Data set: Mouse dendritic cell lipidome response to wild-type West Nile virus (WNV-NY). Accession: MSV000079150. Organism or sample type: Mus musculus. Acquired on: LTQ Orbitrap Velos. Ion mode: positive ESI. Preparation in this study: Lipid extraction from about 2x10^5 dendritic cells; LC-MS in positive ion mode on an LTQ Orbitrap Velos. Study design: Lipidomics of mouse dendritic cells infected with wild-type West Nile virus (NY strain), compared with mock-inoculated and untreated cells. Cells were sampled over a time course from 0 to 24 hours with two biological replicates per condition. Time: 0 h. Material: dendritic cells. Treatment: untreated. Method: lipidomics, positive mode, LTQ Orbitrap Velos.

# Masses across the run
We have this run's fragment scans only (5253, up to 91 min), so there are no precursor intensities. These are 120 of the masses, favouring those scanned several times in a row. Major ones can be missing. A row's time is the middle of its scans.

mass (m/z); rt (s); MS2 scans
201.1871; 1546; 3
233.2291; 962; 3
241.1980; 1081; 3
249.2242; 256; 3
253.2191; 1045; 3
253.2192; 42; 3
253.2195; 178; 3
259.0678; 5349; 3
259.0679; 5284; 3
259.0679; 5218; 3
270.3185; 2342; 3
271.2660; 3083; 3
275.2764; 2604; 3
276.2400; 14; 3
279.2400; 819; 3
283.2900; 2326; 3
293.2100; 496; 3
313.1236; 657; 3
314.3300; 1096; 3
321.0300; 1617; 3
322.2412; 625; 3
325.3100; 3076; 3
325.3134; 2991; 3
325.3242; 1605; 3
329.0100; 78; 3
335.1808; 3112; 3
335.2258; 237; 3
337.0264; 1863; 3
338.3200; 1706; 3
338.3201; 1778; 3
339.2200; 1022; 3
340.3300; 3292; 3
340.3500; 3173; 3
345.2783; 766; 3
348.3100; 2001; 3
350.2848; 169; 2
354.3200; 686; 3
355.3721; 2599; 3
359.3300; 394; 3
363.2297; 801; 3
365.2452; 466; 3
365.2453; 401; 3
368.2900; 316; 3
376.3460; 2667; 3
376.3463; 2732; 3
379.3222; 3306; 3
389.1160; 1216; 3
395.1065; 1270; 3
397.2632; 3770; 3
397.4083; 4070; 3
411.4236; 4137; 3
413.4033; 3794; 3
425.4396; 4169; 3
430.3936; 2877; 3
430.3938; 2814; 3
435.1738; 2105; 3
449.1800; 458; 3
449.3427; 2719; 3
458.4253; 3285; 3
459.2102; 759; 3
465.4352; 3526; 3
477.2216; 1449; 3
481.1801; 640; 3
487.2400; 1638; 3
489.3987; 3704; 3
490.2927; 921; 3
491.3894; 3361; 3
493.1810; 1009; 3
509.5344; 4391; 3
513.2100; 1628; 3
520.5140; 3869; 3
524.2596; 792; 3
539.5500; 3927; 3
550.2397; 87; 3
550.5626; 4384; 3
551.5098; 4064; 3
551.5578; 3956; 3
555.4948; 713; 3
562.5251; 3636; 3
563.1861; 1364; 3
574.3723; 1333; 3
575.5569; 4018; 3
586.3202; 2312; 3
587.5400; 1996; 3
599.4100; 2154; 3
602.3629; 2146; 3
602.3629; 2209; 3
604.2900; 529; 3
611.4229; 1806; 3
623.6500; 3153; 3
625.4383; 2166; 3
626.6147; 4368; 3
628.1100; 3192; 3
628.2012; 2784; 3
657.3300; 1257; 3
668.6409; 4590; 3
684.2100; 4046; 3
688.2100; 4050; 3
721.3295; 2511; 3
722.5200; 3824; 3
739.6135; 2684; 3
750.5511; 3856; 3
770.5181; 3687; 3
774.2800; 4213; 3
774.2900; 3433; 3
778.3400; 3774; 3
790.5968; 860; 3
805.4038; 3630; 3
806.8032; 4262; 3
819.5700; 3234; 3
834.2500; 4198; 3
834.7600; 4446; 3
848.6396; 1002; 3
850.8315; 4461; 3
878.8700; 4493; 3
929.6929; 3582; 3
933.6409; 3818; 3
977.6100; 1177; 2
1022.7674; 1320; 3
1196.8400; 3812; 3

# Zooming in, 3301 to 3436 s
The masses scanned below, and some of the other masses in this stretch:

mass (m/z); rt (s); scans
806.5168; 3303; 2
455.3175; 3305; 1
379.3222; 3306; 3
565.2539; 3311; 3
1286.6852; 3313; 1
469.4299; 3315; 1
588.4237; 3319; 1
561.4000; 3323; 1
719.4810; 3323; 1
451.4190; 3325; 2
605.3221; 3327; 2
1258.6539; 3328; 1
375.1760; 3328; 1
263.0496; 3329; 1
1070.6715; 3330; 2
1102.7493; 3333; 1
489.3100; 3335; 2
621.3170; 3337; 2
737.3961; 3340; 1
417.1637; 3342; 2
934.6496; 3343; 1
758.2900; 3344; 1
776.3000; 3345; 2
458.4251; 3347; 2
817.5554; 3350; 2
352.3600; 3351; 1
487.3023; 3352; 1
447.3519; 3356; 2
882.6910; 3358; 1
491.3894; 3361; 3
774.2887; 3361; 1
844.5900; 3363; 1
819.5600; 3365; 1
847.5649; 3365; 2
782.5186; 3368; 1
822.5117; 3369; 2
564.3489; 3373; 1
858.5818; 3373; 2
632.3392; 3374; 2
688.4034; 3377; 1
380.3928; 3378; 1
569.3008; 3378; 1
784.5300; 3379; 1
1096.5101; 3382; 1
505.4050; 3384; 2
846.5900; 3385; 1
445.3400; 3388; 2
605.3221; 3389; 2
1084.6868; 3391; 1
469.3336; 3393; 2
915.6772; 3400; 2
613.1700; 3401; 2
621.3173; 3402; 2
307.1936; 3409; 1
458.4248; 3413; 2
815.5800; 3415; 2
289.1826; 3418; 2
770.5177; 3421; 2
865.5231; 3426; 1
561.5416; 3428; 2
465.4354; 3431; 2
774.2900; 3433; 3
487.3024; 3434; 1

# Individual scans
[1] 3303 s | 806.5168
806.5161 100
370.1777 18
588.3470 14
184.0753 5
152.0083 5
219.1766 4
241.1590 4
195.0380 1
[M+Na]+ of C48H69N3O6; a weak lead is CC(C)Cc1cc(Cn2c(=O)n(Cc3cc(CC(C)C)c(O)c(C(C)(C)C)c3)c(=O)n(Cc3cc(CC(C)C)c(O)c(C(C)(C)C)c3)c2=O)cc(C(C)(C)C)c1O or something close to it. Estimated probability 0.51. Likely class: Benzene and substituted derivatives.
Peaks:
- 152.0083 = C3H3N3NaO3+
- 184.0753 = C10H11NNaO+
- 195.0380 = C6H8N2NaO4+
- 219.1766 = C15H23O+
- 806.5161 = C48H69N3NaO6+ precursor

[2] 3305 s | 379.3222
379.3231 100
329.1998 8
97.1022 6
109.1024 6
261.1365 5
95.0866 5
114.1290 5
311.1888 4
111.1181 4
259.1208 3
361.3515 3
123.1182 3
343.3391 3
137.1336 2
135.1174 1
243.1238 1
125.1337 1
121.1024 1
By mass alone: 125.1337 C9H17+, 123.1182 C9H15+, 121.1024 C9H13+, 114.1290 C7H16N+, 111.1181 C8H15+, 109.1024 C8H13+, 97.1022 C7H13+, 95.0866 C7H11+. No confident formula. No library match.

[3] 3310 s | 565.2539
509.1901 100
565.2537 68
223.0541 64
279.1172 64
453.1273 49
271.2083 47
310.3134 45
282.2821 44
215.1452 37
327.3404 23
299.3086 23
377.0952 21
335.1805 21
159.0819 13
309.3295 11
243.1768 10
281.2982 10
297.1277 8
Best ion formula, uncertain: C29H43O7P2+. Estimated probability 0.58.
Peaks:
- 159.0819 = C11H11O+
- 215.1452 = C15H19O+
- 223.0541 = C11H12O3P+
- 243.1768 = C17H23O+
- 271.2083 = C19H27O+
- 297.1277 = C15H22O4P+
- 377.0952 = C15H23O7P2+
- 453.1273 = C21H27O7P2+
- 509.1901 = C25H35O7P2+ (loss of C4H8)
- 565.2537 = C29H43O7P2+ precursor

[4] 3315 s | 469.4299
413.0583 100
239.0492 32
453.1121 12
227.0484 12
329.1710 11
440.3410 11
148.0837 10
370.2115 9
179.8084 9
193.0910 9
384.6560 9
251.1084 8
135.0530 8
Best ion formula, uncertain: C29H57O4+. Another ion of the same compound would help confirm this.

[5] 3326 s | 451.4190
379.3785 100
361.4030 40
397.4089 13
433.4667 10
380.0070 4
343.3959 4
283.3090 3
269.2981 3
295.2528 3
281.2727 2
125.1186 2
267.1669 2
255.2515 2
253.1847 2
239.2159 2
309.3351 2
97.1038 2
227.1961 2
Ion formula C29H55O3+; adduct and structure open. A better scan would help confirm this. Some main peaks are unassigned, so the spectrum may be mixed.

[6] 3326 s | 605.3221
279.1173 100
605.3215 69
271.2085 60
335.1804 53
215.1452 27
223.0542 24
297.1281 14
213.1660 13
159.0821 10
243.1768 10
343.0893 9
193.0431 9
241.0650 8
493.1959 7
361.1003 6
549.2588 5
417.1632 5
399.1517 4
[M+H]+ of C33H50O6P2: Bis (2,4-di-tert-butylphenyl) pentaerythritol diphosphite, CC(C)(C)c1ccc(OP2OCC3(CO2)COP(Oc2ccc(C(C)(C)C)cc2C(C)(C)C)OC3)c(C(C)(C)C)c1, or an isomer much like it. Estimated probability 0.91. Likely class: Benzene and substituted derivatives.
Candidates for C33H50O6P2 [M+H]+, with the chance of each:
- Bis (2,4-di-tert-butylphenyl) pentaerythritol diphosphite, CC(C)(C)c1ccc(OP2OCC3(CO2)COP(Oc2ccc(C(C)(C)C)cc2C(C)(C)C)OC3)c(C(C)(C)C)c1: 0.41
- none of these: 0.59
Peaks:
- 159.0821 = C11H11O+
- 213.1660 = C16H21+
- 215.1452 = C15H19O+
- 223.0542 = C11H12O3P+
- 243.1768 = C17H23O+
- 271.2085 = C19H27O+
- 343.0893 = C15H21O5P2+
- 361.1003 = C15H23O6P2+
- 399.1517 = C19H29O5P2+
- 417.1632 = C19H31O6P2+
- 493.1959 = C25H35O6P2+
- 549.2588 = C29H43O6P2+ (loss of C4H8)
- 605.3215 = C33H51O6P2+ precursor

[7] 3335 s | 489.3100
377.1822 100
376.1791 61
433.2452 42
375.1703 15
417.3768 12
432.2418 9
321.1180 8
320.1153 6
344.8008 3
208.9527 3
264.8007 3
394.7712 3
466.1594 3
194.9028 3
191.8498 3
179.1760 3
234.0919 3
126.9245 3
Precursor loses C4H8 to 433.2452. Candidate ion formulas, none certain: C25H45O9+, score 0.22. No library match.

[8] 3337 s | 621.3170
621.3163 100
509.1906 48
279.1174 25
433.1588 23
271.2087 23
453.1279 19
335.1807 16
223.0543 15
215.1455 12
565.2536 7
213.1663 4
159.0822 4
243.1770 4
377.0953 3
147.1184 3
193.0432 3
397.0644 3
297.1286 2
Likely formula C33H50O7P2 ([M+H]+, ion C33H51O7P2+). Estimated probability 0.96. Likely class: Benzene and substituted derivatives.
Peaks:
- 147.1184 = C11H15+
- 159.0822 = C11H11O+
- 213.1663 = C16H21+
- 215.1455 = C15H19O+
- 223.0543 = C11H12O3P+
- 243.1770 = C17H23O+
- 271.2087 = C19H27O+
- 377.0953 = C15H23O7P2+
- 397.0644 = C17H19O7P2+
- 433.1588 = C19H31O7P2+
- 453.1279 = C21H27O7P2+
- 509.1906 = C25H35O7P2+
- 565.2536 = C29H43O7P2+ (loss of C4H8)
- 621.3163 = C33H51O7P2+ precursor

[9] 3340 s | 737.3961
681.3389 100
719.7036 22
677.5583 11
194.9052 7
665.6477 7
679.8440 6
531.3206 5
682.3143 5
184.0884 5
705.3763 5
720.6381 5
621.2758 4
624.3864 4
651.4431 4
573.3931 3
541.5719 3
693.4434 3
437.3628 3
Best ion formula, uncertain: C43H53N4O7+. Estimated probability 0.58.
Peaks:
- 184.0884 = C11H10N3+
- 621.2758 = C36H37N4O6+
- 681.3389 = C39H45N4O7+ (loss of C4H8)
- 705.3763 = C42H49N4O6+ (loss of CH4O)

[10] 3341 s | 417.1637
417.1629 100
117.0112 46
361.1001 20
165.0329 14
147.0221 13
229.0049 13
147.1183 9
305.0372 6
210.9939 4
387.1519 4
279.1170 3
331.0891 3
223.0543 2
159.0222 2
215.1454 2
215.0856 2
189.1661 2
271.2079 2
[M+H]+ of C19H30O6P2; a weak lead is CC(C)(C)c1ccc(OP2OCC3(COP(O)OC3)CO2)c(C(C)(C)C)c1 or something close to it. Estimated probability 0.52.
Candidates for C19H30O6P2 [M+H]+, with the chance of each:
- CC(C)(C)c1ccc(OP2OCC3(COP(O)OC3)CO2)c(C(C)(C)C)c1: 0.35
- CC(C)(C)c1cccc(C(C)(C)C)c1OP1OCC2(COP(O)OC2)CO1 (in silico): 0.03
- none of these: 0.62
Peaks:
- 147.0221 = C5H8O3P+
- 147.1183 = C11H15+
- 159.0222 = C6H8O3P+
- 210.9939 = C5H9O5P2+
- 215.0856 = C10H16O3P+
- 215.1454 = C15H19O+
- 223.0543 = C11H12O3P+
- 229.0049 = C5H11O6P2+
- 305.0372 = C11H15O6P2+
- 331.0891 = C14H21O5P2+ (loss of C5H10O)
- 361.1001 = C15H23O6P2+ (loss of C4H8)
- 387.1519 = C18H29O5P2+ (loss of CH2O)
- 417.1629 = C19H31O6P2+ precursor

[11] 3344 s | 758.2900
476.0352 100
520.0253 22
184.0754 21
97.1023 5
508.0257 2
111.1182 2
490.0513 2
By mass alone: 97.1023 C7H13+. Candidate ion formulas, none certain: C34H48NO18+, score 0.23. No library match.

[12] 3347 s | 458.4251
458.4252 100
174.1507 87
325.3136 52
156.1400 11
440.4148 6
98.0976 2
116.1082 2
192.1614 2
Likely formula C27H55NO4 ([M+H]+, ion C27H56NO4+). Estimated probability 0.94. Likely class: Fatty Acyls.
Candidates for C27H55NO4 [M+H]+, with the chance of each:
- CCCCCCCCCCCCCCCCCC(=O)OC(C)CN(CC(C)O)CC(C)O (in silico): 0.10
- none of these: 0.90
Peaks:
- 156.1400 = C9H18NO+
- 174.1507 = C9H20NO2+
- 325.3136 = C21H41O2+
- 440.4148 = C27H54NO3+ (loss of H2O)
- 458.4252 = C27H56NO4+ precursor

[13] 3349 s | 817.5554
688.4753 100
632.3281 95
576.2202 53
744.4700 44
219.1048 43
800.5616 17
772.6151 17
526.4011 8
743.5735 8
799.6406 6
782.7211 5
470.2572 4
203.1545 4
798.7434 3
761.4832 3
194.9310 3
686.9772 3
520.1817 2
Best ion formula, uncertain: C48H73N4O7+. Another ion of the same compound would help confirm this. Estimated probability 0.63.
Peaks:
- 219.1048 = C13H15O3+
- 744.4700 = C44H62N3O7+ (loss of C4H11N)

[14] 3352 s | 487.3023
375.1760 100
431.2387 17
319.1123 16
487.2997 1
Likely formula C29H43O4P ([M+H]+, ion C29H44O4P+). Estimated probability 0.92. Likely class: Organic phosphoric acids and derivatives.
Candidates for C29H43O4P [M+H]+, with the chance of each:
- CC(C)(C)c1cc2c(c(C(C)(C)C)c1)OP(=O)(O)Oc1c(cc(C(C)(C)C)cc1C(C)(C)C)C2: 0.33
- CC(C)(C)c1ccc2c(C(C)(C)C)c1Cc1c(C(C)(C)C)ccc(c1C(C)(C)C)OP(=O)(O)O2: 0.04
- COP1(=O)Oc2c(cc(C(C)(C)C)cc2C(C)(C)C)-c2cc(C(C)(C)C)cc(C(C)(C)C)c2O1: 0.04
- CC(C)(C)c1cc2c(c(C(C)(C)C)c1)Cc1c(cc(C(C)(C)C)cc1C(C)(C)C)OP(=O)(O)O2: 0.04
- none of these: 0.55
Peaks:
- 319.1123 = C17H20O4P+
- 375.1760 = C21H28O4P+
- 431.2387 = C25H36O4P+ (loss of C4H8)
- 487.2997 = C29H44O4P+ precursor

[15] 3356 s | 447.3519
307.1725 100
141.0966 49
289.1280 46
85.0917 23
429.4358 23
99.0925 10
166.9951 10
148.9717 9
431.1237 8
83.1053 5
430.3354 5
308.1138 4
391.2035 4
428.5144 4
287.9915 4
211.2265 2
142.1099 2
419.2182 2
Best ion formula, uncertain: C28H47O4+. A better scan would help confirm this. Some main peaks are unassigned, so the spectrum may be mixed.

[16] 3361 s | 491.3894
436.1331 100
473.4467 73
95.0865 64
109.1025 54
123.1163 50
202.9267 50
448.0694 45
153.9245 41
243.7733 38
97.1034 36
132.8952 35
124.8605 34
Best ion formula, uncertain: C29H51N2O4+. A better scan would help confirm this.

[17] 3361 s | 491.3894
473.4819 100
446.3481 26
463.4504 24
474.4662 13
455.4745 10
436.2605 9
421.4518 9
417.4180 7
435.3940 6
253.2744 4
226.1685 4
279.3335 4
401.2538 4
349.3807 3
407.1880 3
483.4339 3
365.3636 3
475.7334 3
Best ion formula, uncertain: C29H51N2O4+. A better scan would help confirm this. Some main peaks are unassigned, so the spectrum may be mixed.

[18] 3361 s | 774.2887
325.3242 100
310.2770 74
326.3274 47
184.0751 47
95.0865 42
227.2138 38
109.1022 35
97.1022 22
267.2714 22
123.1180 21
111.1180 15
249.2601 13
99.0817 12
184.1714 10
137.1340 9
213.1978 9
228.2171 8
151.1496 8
By mass alone: 151.1496 C11H19+, 137.1340 C10H17+, 123.1180 C9H15+, 111.1180 C8H15+, 109.1022 C8H13+, 97.1022 C7H13+, 95.0865 C7H11+. No confident formula. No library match.

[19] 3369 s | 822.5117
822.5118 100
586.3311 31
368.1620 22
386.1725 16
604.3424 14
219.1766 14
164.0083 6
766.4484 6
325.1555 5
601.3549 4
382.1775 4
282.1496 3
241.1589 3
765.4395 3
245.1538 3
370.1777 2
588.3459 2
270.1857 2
Likely formula C48H69N3O7 ([M+Na]+, ion C48H69N3NaO7+). Estimated probability 0.89.
Candidates for C48H69N3O7 [M+Na]+, with the chance of each:
- CC(C)(C)c1cc(Cn2c(=O)n(Cc3cc(C(C)(C)C)c(O)c(C(C)(C)C)c3)c(=O)n(Cc3cc(C(C)(C)C)c(O)c(C(C)(C)CO)c3)c2=O)cc(C(C)(C)C)c1O (in silico): 0.07
- CC(C)(C)c1cc(Cn2c(=O)n(Cc3cc(C(C)(C)C)c(O)c(C(C)(C)C)c3)c(=O)n(C(O)c3cc(C(C)(C)C)c(O)c(C(C)(C)C)c3)c2=O)cc(C(C)(C)C)c1O (in silico): 0.04
- CC(C)(C)c1cc(Cn2c(=O)n(Cc3cc(C(C)(C)C)c(O)c(C(C)(C)C)c3)c(=O)n(Cc3cc(C(C)(C)C)c(O)c(C(C)(C)C)c3O)c2=O)cc(C(C)(C)C)c1O (in silico): 0.04
- none of these: 0.85
Peaks:
- 164.0083 = C4H3N3NaO3+
- 219.1766 = C15H23O+
- 766.4484 = C44H61N3NaO7+ (loss of C4H8)
- 822.5118 = C48H69N3NaO7+ precursor

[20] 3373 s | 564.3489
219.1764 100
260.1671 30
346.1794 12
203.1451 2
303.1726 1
Candidate ion formulas, none certain: C31H51NO6P+, score 0.37. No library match.

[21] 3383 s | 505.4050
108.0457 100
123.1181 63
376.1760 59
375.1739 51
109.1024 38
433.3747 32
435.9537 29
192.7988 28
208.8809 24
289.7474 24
By mass alone: 123.1181 C9H15+, 109.1024 C8H13+. No confident formula. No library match.

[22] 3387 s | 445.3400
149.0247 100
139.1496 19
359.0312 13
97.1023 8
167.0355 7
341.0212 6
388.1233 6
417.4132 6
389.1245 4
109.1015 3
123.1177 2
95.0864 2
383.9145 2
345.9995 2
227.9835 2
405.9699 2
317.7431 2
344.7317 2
Likely formula C28H44O4 ([M+H]+, ion C28H45O4+). Estimated probability 0.81.
Candidates for C28H44O4 [M+H]+, with the chance of each:
- CCCCCCC=CCCOC(=O)c1ccccc1C(=O)OCCCCCCCCCC (in silico): 0.11
- none of these: 0.89
Peaks:
- 97.1023 = C7H13+
- 139.1496 = C10H19+
- 149.0247 = C8H5O3+
- 167.0355 = C8H7O4+

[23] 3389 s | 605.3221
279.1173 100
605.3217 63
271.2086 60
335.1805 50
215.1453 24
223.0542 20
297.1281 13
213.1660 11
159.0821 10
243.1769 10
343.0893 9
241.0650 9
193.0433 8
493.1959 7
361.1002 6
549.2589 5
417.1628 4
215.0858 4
[M+H]+ of C33H50O6P2: Bis (2,4-di-tert-butylphenyl) pentaerythritol diphosphite, CC(C)(C)c1ccc(OP2OCC3(CO2)COP(Oc2ccc(C(C)(C)C)cc2C(C)(C)C)OC3)c(C(C)(C)C)c1, or an isomer much like it. Estimated probability 0.91. Likely class: Benzene and substituted derivatives.
Candidates for C33H50O6P2 [M+H]+, with the chance of each:
- Bis (2,4-di-tert-butylphenyl) pentaerythritol diphosphite, CC(C)(C)c1ccc(OP2OCC3(CO2)COP(Oc2ccc(C(C)(C)C)cc2C(C)(C)C)OC3)c(C(C)(C)C)c1: 0.41
- none of these: 0.59
Peaks:
- 159.0821 = C11H11O+
- 213.1660 = C16H21+
- 215.1453 = C15H19O+
- 223.0542 = C11H12O3P+
- 243.1769 = C17H23O+
- 271.2086 = C19H27O+
- 343.0893 = C15H21O5P2+
- 361.1002 = C15H23O6P2+
- 493.1959 = C25H35O6P2+
- 549.2589 = C29H43O6P2+ (loss of C4H8)
- 605.3217 = C33H51O6P2+ precursor

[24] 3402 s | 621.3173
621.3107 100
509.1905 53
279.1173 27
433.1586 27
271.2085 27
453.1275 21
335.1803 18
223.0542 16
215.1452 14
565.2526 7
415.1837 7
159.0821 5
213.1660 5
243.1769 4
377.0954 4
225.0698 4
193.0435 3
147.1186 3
Precursor loses C4H8 to 565.2526. By mass alone: 147.1186 C11H15+. No confident formula. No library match.

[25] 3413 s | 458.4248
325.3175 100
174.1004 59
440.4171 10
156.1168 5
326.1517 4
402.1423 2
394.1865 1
Ion formula C27H56NO4+; adduct and structure open. A better scan would help confirm this.

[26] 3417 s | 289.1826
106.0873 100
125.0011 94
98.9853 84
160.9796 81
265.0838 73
Best ion formula, uncertain: C18H25O3+. A better scan would help confirm this.

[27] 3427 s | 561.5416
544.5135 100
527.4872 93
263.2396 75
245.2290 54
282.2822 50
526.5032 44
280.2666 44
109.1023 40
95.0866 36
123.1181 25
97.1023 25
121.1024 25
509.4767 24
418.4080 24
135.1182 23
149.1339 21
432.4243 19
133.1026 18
Likely formula C36H68N2O2 ([M+H]+, ion C36H69N2O2+). Estimated probability 0.81.
Peaks:
- 95.0866 = C7H11+
- 97.1023 = C7H13+
- 109.1023 = C8H13+
- 121.1024 = C9H13+
- 123.1181 = C9H15+
- 133.1026 = C10H13+
- 135.1182 = C10H15+
- 149.1339 = C11H17+
- 245.2290 = C18H29+
- 263.2396 = C18H31O+
- 280.2666 = C18H34NO+
- 282.2822 = C18H36NO+
- 418.4080 = C28H52NO+
- 432.4243 = C29H54NO+
- 526.5032 = C36H64NO+ (loss of H2O + NH3)
- 544.5135 = C36H66NO2+ (loss of NH3)

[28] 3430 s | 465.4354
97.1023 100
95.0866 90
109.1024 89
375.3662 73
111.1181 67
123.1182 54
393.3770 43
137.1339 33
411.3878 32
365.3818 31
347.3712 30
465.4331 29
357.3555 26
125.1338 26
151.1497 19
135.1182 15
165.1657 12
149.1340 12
Best ion formula, uncertain: C30H57O3+. Estimated probability 0.58.
Peaks:
- 95.0866 = C7H11+
- 97.1023 = C7H13+
- 109.1024 = C8H13+
- 111.1181 = C8H15+
- 123.1182 = C9H15+
- 125.1338 = C9H17+
- 135.1182 = C10H15+
- 137.1339 = C10H17+
- 149.1340 = C11H17+
- 151.1497 = C11H19+
- 165.1657 = C12H21+
- 347.3712 = C25H47+
- 365.3818 = C25H49O+
- 375.3662 = C26H47O+ (loss of C4H10O2)
- 393.3770 = C26H49O2+ (loss of C4H8O)
- 411.3878 = C26H51O3+ (loss of C4H6)
- 465.4331 = C30H57O3+ precursor

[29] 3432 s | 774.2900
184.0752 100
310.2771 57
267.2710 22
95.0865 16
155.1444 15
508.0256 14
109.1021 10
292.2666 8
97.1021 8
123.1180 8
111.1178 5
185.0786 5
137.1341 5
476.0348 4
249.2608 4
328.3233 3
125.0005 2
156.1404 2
By mass alone: 123.1180 C9H15+, 111.1178 C8H15+, 109.1021 C8H13+, 97.1021 C7H13+, 95.0865 C7H11+. No confident formula. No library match.

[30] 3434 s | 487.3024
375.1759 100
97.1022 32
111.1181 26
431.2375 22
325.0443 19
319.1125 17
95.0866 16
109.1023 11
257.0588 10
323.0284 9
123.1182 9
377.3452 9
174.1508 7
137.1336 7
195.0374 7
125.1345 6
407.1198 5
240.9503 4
Best ion formula, uncertain: C29H44O4P+. Estimated probability 0.58.
Candidates for C29H43O4P [M+H]+, with the chance of each:
- CC(C)(C)c1cc2c(c(C(C)(C)C)c1)OP(=O)(O)Oc1c(cc(C(C)(C)C)cc1C(C)(C)C)C2: 0.48
- none of these: 0.52
Peaks:
- 95.0866 = C7H11+
- 97.1022 = C7H13+
- 109.1023 = C8H13+
- 111.1181 = C8H15+
- 123.1182 = C9H15+
- 125.1345 = C9H17+
- 137.1336 = C10H17+
- 319.1125 = C17H20O4P+
- 375.1759 = C21H28O4P+
- 431.2375 = C25H36O4P+ (loss of C4H8)

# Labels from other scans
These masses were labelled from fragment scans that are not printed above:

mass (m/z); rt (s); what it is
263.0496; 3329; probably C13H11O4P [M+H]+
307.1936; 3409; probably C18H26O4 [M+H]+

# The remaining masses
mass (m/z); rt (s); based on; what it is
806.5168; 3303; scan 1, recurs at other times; tentatively CC(C)Cc1cc(Cn2c(=O)n(Cc3cc(CC(C)C)c(O)c(C(C)(C)C)c3)c(=O)n(Cc3cc(CC(C)C)c(O)c(C(C)(C)C)c3)c2=O)cc(C(C)(C)C)c1O or an isomer, C48H69N3O6 [M+Na]+, usually a lab contaminant (perhaps background, or a peak's tail)
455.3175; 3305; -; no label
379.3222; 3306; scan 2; no label
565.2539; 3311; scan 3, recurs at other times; tentatively C29H43O7P2+ (perhaps background, or a peak's tail)
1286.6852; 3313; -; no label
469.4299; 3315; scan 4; tentatively C29H57O4+
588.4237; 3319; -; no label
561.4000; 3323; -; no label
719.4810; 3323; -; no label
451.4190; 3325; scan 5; probably C29H55O3+ (the spectrum may be mixed)
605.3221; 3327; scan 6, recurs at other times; Bis (2,4-di-tert-butylphenyl) pentaerythritol diphosphite or an isomer, C33H50O6P2 [M+H]+, usually a lab contaminant (perhaps background, or a peak's tail)
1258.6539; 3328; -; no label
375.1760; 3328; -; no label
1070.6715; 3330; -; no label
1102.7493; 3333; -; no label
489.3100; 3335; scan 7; no label
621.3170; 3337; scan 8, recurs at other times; probably C33H50O7P2 [M+H]+ (perhaps background, or a peak's tail)
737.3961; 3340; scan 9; tentatively C43H53N4O7+
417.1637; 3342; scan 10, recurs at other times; tentatively CC(C)(C)c1ccc(OP2OCC3(COP(O)OC3)CO2)c(C(C)(C)C)c1 or an isomer, C19H30O6P2 [M+H]+, usually a lab contaminant (perhaps background, or a peak's tail)
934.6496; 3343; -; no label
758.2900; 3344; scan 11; no label
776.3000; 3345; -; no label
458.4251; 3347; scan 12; probably C27H55NO4 [M+H]+
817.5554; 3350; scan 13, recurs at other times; tentatively C48H73N4O7+ (perhaps background, or a peak's tail)
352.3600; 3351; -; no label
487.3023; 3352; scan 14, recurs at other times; probably C29H43O4P [M+H]+ (perhaps background, or a peak's tail)
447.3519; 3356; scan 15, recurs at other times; tentatively C28H47O4+ (the spectrum may be mixed) (perhaps background, or a peak's tail)
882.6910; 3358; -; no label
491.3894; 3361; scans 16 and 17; tentatively C29H51N2O4+
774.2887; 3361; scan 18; no label
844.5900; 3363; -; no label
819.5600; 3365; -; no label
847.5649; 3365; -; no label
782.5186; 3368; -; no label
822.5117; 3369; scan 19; probably C48H69N3O7 [M+Na]+
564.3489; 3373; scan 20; no label
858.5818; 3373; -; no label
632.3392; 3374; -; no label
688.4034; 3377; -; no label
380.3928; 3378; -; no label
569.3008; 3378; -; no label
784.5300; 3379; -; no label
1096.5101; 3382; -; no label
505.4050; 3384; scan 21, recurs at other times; no label (perhaps background, or a peak's tail)
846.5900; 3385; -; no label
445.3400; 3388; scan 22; probably C28H44O4 [M+H]+
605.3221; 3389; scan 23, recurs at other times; Bis (2,4-di-tert-butylphenyl) pentaerythritol diphosphite or an isomer, C33H50O6P2 [M+H]+, usually a lab contaminant (perhaps background, or a peak's tail)
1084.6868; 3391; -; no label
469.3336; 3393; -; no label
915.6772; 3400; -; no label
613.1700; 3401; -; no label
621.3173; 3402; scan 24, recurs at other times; no label (perhaps background, or a peak's tail)
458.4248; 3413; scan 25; probably C27H56NO4+
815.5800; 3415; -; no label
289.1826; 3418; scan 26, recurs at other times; tentatively C18H25O3+ (perhaps background, or a peak's tail)
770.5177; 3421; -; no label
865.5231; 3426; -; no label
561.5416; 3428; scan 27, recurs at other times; probably C36H68N2O2 [M+H]+ (perhaps background, or a peak's tail)
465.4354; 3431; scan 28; tentatively C30H57O3+
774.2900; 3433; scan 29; no label
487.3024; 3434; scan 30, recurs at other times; tentatively C29H44O4P+ (perhaps background, or a peak's tail)